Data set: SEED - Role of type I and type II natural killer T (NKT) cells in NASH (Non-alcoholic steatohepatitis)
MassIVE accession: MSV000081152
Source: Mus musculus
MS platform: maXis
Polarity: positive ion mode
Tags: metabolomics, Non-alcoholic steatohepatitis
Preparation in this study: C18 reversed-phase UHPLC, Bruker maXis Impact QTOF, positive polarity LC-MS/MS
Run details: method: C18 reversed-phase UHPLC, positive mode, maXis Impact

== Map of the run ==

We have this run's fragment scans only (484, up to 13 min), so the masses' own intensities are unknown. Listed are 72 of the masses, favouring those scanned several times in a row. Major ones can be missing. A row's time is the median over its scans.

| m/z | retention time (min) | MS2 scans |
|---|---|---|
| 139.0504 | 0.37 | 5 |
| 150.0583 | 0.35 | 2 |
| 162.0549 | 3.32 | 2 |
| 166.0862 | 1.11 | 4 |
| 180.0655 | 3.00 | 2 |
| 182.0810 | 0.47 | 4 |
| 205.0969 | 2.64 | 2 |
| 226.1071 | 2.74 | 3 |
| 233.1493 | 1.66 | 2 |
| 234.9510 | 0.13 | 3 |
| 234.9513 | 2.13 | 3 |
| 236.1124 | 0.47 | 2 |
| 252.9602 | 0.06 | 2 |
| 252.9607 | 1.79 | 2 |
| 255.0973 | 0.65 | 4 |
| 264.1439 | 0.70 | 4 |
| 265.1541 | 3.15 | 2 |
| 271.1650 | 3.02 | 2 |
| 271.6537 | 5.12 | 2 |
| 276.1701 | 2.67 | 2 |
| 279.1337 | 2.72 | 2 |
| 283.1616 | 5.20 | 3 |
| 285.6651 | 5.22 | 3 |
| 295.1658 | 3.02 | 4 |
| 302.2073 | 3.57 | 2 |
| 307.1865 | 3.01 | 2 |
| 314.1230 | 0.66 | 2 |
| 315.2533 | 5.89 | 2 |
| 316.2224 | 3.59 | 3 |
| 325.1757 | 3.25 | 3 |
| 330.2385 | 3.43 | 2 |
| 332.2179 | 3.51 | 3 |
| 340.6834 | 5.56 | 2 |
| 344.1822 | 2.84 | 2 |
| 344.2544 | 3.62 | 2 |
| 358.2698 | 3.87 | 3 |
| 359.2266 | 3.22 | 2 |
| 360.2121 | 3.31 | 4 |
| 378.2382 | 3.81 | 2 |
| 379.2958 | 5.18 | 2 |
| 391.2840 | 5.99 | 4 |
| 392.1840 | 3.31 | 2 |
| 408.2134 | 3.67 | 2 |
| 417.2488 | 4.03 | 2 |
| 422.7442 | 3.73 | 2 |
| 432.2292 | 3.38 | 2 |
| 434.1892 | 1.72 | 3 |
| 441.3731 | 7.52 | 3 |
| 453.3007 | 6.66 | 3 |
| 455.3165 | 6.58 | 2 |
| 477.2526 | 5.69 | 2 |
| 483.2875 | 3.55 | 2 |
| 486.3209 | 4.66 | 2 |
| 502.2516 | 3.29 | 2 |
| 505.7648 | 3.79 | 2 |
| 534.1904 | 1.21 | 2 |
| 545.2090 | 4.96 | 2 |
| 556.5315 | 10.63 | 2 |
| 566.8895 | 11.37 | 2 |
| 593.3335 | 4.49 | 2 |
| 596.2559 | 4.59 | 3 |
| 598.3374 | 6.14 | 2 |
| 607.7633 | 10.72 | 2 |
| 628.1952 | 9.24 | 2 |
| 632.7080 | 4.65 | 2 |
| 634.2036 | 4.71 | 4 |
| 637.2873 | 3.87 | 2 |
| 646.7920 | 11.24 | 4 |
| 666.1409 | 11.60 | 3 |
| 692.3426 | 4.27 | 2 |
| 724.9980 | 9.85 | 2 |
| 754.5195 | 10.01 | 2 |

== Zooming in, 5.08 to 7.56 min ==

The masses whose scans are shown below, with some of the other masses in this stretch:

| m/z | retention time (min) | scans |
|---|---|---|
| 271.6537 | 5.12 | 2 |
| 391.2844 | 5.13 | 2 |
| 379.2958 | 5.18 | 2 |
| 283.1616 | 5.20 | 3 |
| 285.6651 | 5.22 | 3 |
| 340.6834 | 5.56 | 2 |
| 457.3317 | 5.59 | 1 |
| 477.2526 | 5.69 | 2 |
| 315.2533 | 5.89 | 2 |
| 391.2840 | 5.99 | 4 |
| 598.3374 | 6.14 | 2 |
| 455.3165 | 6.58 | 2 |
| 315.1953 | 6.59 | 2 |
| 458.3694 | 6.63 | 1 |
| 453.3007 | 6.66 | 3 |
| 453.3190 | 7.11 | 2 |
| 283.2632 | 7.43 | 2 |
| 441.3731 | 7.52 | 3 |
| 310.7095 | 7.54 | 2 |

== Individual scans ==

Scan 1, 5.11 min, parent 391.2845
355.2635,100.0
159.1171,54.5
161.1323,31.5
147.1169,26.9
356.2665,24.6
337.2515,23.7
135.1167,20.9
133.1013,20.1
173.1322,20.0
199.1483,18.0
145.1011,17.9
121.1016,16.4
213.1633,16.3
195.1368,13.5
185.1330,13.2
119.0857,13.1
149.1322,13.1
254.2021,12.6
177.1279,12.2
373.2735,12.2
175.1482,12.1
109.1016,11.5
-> C24H39O4+; most likely C24H38O4 as [M+H]+. No structure assigned. (p = 0.81).
Fragment ions: m/z 109.1016 C8H13+; m/z 119.0857 C9H11+; m/z 121.1016 C9H13+; m/z 133.1013 C10H13+; m/z 135.1167 C10H15+; m/z 145.1011 C11H13+; m/z 147.1169 C11H15+; m/z 149.1322 C11H17+; m/z 159.1171 C12H15+; m/z 161.1323 C12H17+; m/z 173.1322 C13H17+; m/z 175.1482 C13H19+; m/z 177.1279 C12H17O+; m/z 185.1330 C14H17+; m/z 199.1483 C15H19+ (loss of C9H20O4); m/z 213.1633 C16H21+ (loss of C8H18O4); m/z 254.2021 C19H26+•; m/z 337.2515 C24H33O+ (loss of 3 H2O); m/z 355.2635 C24H35O2+ (loss of 2 H2O); m/z 373.2735 C24H37O3+ (loss of H2O)
Candidates, with the chance of each: CC(CCC(=O)O)C1CCC2C3CC(=O)C4CC(O)CCC4(C)C3CCC12C as [M+H]+: 0.16; 3beta,7beta-Dihydroxychol-5-en-24-oic Acid, CC(CCC(=O)O)C1CCC2C3C(O)C=C4CC(O)CCC4(C)C3CCC12C as [M+H]+: 0.06; Muricholic acid, CC(CCC(=O)O)C1CCC2C3C(O)C(O)C4CC(O)CCC4(C)C3CCC12C as [M+H-H2O]+: 0.04; 12alpha-hydroxy-3-oxo-5beta-cholan-24-oate, CC(CCC(=O)O)C1CCC2C3CCC4CC(=O)CCC4(C)C3CC(O)C12C as [M+H]+: 0.04; not listed: 0.70

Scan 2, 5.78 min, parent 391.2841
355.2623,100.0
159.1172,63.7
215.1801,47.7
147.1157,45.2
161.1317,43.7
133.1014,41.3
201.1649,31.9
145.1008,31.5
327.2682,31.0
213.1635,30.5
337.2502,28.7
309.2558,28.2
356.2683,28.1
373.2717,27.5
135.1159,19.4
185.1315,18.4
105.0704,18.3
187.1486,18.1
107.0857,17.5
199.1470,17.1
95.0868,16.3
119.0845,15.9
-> C24H39O4+; most likely C24H38O4 as [M+H]+. No structure assigned. (p = 0.78). Likely class: Steroids and steroid derivatives.
Fragment ions: m/z 105.0704 C8H9+; m/z 107.0857 C8H11+; m/z 133.1014 C10H13+; m/z 145.1008 C11H13+; m/z 159.1172 C12H15+; m/z 161.1317 C12H17+; m/z 187.1486 C14H19+; m/z 201.1649 C15H21+ (loss of C9H18O4); m/z 213.1635 C16H21+ (loss of C8H18O4); m/z 215.1801 C16H23+ (loss of C8H16O4); m/z 327.2682 C23H35O+ (loss of CH2O2 + H2O); m/z 355.2623 C24H35O2+ (loss of 2 H2O)
Candidates, with the chance of each: CC(CCC(=O)O)C1CCC2C3CC(=O)C4CC(O)CCC4(C)C3CCC12C as [M+H]+: 0.16; 3beta,7beta-Dihydroxychol-5-en-24-oic Acid, CC(CCC(=O)O)C1CCC2C3C(O)C=C4CC(O)CCC4(C)C3CCC12C as [M+H]+: 0.06; Muricholic acid, CC(CCC(=O)O)C1CCC2C3C(O)C(O)C4CC(O)CCC4(C)C3CCC12C as [M+H-H2O]+: 0.04; 12alpha-hydroxy-3-oxo-5beta-cholan-24-oate, CC(CCC(=O)O)C1CCC2C3CCC4CC(=O)CCC4(C)C3CC(O)C12C as [M+H]+: 0.04; not listed: 0.70

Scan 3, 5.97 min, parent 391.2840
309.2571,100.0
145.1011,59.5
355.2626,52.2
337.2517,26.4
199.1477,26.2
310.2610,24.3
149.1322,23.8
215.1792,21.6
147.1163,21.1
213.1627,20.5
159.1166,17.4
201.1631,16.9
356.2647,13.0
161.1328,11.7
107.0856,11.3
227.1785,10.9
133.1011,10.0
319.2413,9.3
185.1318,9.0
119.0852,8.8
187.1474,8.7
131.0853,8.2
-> [M+H]+, C24H38O4, CC(CCC(=O)O)C1CCC2C3CCC4CC(O)CCC4(C)C3CC(=O)C12C, 12-Ketolithocholic acid [level 2].
Fragment ions: m/z 107.0856 C8H11+; m/z 119.0852 C9H11+; m/z 131.0853 C10H11+; m/z 133.1011 C10H13+; m/z 145.1011 C11H13+; m/z 147.1163 C11H15+; m/z 149.1322 C11H17+; m/z 159.1166 C12H15+; m/z 161.1328 C12H17+; m/z 185.1318 C14H17+; m/z 199.1477 C15H19+ (loss of C9H20O4); m/z 201.1631 C15H21+ (loss of C9H18O4); m/z 215.1792 C16H23+ (loss of C8H16O4); m/z 309.2571 C23H33+; m/z 319.2413 C24H31+; m/z 337.2517 C24H33O+ (loss of 3 H2O); m/z 355.2626 C24H35O2+ (loss of 2 H2O)

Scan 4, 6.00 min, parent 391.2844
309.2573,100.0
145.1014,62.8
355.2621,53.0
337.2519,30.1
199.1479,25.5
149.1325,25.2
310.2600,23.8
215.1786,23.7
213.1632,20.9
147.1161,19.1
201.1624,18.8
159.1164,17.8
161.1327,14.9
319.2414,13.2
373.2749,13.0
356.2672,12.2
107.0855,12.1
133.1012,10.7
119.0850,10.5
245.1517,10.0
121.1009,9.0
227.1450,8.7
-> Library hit: 12-Ketolithocholic acid; C24H38O4; [M+H]+; CC(CCC(=O)O)C1CCC2C3CCC4CC(O)CCC4(C)C3CC(=O)C12C. Stereochemistry is not determined.
Fragment ions: m/z 107.0855 C8H11+; m/z 119.0850 C9H11+; m/z 121.1009 C9H13+; m/z 133.1012 C10H13+; m/z 145.1014 C11H13+; m/z 147.1161 C11H15+; m/z 149.1325 C11H17+; m/z 159.1164 C12H15+; m/z 161.1327 C12H17+; m/z 199.1479 C15H19+ (loss of C9H20O4); m/z 213.1632 C16H21+ (loss of C8H18O4); m/z 309.2573 C23H33+; m/z 319.2414 C24H31+; m/z 337.2519 C24H33O+ (loss of 3 H2O); m/z 355.2621 C24H35O2+ (loss of 2 H2O); m/z 373.2749 C24H37O3+ (loss of H2O)

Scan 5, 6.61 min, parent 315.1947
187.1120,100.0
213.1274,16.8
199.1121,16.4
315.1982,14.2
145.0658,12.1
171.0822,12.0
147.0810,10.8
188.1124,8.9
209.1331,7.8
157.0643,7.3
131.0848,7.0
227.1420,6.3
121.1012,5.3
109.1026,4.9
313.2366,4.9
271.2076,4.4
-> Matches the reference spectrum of 1,4a-dimethyl-9-oxo-7-propan-2-yl-3,4,10,10a-tetrahydro-2H-phenanthrene-1-carboxylic acid. Formula C20H26O3, ion [M+H]+, structure CC(C)c1ccc2c(c1)C(=O)CC1C(C)(C(=O)O)CCCC21C. Regioisomers cannot be ruled out by MS2.
Fragment ions: m/z 131.0848 C10H11+ (loss of C10H16O3); m/z 145.0658 C10H9O+ (loss of C10H18O2); m/z 147.0810 C10H11O+ (loss of C10H16O2); m/z 157.0643 C11H9O+ (loss of C9H18O2); m/z 187.1120 C13H15O+ (loss of C7H12O2); m/z 199.1121 C14H15O+ (loss of C6H12O2); m/z 209.1331 C16H17+ (loss of C4H10O3); m/z 213.1274 C15H17O+ (loss of C5H10O2); m/z 315.1982 C20H27O3+ precursor

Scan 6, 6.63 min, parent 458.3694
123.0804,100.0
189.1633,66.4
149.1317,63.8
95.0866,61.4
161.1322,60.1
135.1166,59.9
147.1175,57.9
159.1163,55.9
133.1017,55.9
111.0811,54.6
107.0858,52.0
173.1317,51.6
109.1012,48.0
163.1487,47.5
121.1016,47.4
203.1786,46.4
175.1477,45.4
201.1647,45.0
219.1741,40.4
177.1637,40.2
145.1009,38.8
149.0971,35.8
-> Low-mass fragments fit 163.1487 C12H19+, 161.1322 C12H17+, 159.1163 C12H15+, 147.1175 C11H15+, 145.1009 C11H13+, 135.1166 C10H15+, 133.1017 C10H13+, 123.0804 C8H11O+, 121.1016 C9H13+, 111.0811 C7H11O+, 109.1012 C8H13+, 107.0858 C8H11+.

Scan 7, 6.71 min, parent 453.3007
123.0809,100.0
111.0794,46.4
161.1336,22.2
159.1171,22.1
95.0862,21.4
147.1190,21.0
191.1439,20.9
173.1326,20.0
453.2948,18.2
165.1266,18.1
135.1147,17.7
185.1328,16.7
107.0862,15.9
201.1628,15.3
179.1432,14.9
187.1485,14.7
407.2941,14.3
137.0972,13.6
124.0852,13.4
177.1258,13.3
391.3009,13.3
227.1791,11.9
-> Ion formula C29H41O4+; adduct and structure open. (p = 0.97).
Fragment ions: m/z 95.0862 C7H11+; m/z 107.0862 C8H11+; m/z 123.0809 C8H11O+; m/z 137.0972 C9H13O+; m/z 159.1171 C12H15+; m/z 161.1336 C12H17+; m/z 165.1266 C11H17O+; m/z 173.1326 C13H17+; m/z 179.1432 C12H19O+; m/z 185.1328 C14H17+; m/z 187.1485 C14H19+; m/z 191.1439 C13H19O+; m/z 227.1791 C17H23+; m/z 391.3009 C28H39O+ (loss of CH2O3); m/z 407.2941 C28H39O2+ (loss of CH2O2)

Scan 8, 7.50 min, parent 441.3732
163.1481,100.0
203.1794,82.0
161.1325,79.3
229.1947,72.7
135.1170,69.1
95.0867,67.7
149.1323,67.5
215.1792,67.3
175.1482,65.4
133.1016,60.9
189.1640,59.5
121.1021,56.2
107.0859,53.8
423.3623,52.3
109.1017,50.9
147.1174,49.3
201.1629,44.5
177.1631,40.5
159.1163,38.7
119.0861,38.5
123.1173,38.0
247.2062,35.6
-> Ion formula C30H49O2+; adduct and structure open. (p = 1.00). Likely class: Prenol lipids.
Fragment ions: m/z 107.0859 C8H11+; m/z 109.1017 C8H13+; m/z 119.0861 C9H11+; m/z 121.1021 C9H13+; m/z 123.1173 C9H15+; m/z 133.1016 C10H13+; m/z 135.1170 C10H15+; m/z 147.1174 C11H15+; m/z 149.1323 C11H17+; m/z 159.1163 C12H15+; m/z 161.1325 C12H17+; m/z 163.1481 C12H19+; m/z 175.1482 C13H19+; m/z 177.1631 C13H21+; m/z 189.1640 C14H21+; m/z 203.1794 C15H23+; m/z 215.1792 C16H23+; m/z 229.1947 C17H25+; m/z 247.2062 C17H27O+ (loss of C13H22O); m/z 423.3623 C30H47O+ (loss of H2O)

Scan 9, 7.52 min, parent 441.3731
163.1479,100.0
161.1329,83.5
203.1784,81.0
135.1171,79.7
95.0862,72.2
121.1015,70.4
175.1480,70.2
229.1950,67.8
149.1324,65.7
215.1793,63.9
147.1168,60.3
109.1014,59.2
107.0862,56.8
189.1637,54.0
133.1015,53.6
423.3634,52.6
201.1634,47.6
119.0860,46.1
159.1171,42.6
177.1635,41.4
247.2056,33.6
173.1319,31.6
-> Soyaspongenol C, C30H48O2, [M+H]+, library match (level 2). SMILES CC1(C)C=CC2(C)CCC3(C)C(=CCC4C5(C)CCC(O)C(C)(CO)C5CCC43C)C2C1.
Fragment ions: m/z 95.0862 C7H11+; m/z 107.0862 C8H11+; m/z 109.1014 C8H13+; m/z 119.0860 C9H11+; m/z 121.1015 C9H13+; m/z 133.1015 C10H13+; m/z 135.1171 C10H15+; m/z 147.1168 C11H15+; m/z 149.1324 C11H17+; m/z 159.1171 C12H15+; m/z 161.1329 C12H17+; m/z 163.1479 C12H19+; m/z 173.1319 C13H17+; m/z 175.1480 C13H19+; m/z 177.1635 C13H21+; m/z 189.1637 C14H21+; m/z 201.1634 C15H21+; m/z 215.1793 C16H23+; m/z 229.1950 C17H25+; m/z 247.2056 C17H27O+ (loss of C13H22O); m/z 423.3634 C30H47O+ (loss of H2O)

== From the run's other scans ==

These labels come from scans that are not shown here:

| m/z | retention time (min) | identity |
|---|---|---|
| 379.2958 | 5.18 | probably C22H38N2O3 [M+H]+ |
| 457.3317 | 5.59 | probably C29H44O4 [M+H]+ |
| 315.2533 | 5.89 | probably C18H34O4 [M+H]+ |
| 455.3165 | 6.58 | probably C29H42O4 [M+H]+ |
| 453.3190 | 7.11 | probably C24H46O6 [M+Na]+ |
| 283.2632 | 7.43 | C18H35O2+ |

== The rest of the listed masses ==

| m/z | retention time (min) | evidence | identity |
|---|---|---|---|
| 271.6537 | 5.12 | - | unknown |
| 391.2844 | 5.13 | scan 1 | probably C24H38O4 [M+H]+ |
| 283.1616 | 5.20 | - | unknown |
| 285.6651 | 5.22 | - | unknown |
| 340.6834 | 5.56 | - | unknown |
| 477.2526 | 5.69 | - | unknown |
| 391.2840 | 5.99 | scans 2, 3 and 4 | putatively 12-Ketolithocholic acid, C24H38O4 [M+H]+ |
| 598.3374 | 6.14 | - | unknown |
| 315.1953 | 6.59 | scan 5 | putatively 1,4a-dimethyl-9-oxo-7-propan-2-yl-3,4,10,10a-tetrahydro-2H-phenanthrene-1-carboxylic acid, C20H26O3 [M+H]+ |
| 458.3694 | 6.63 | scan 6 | unknown |
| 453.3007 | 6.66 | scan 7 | C29H41O4+ |
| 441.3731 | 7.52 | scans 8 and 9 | putatively Soyaspongenol C, C30H48O2 [M+H]+ |
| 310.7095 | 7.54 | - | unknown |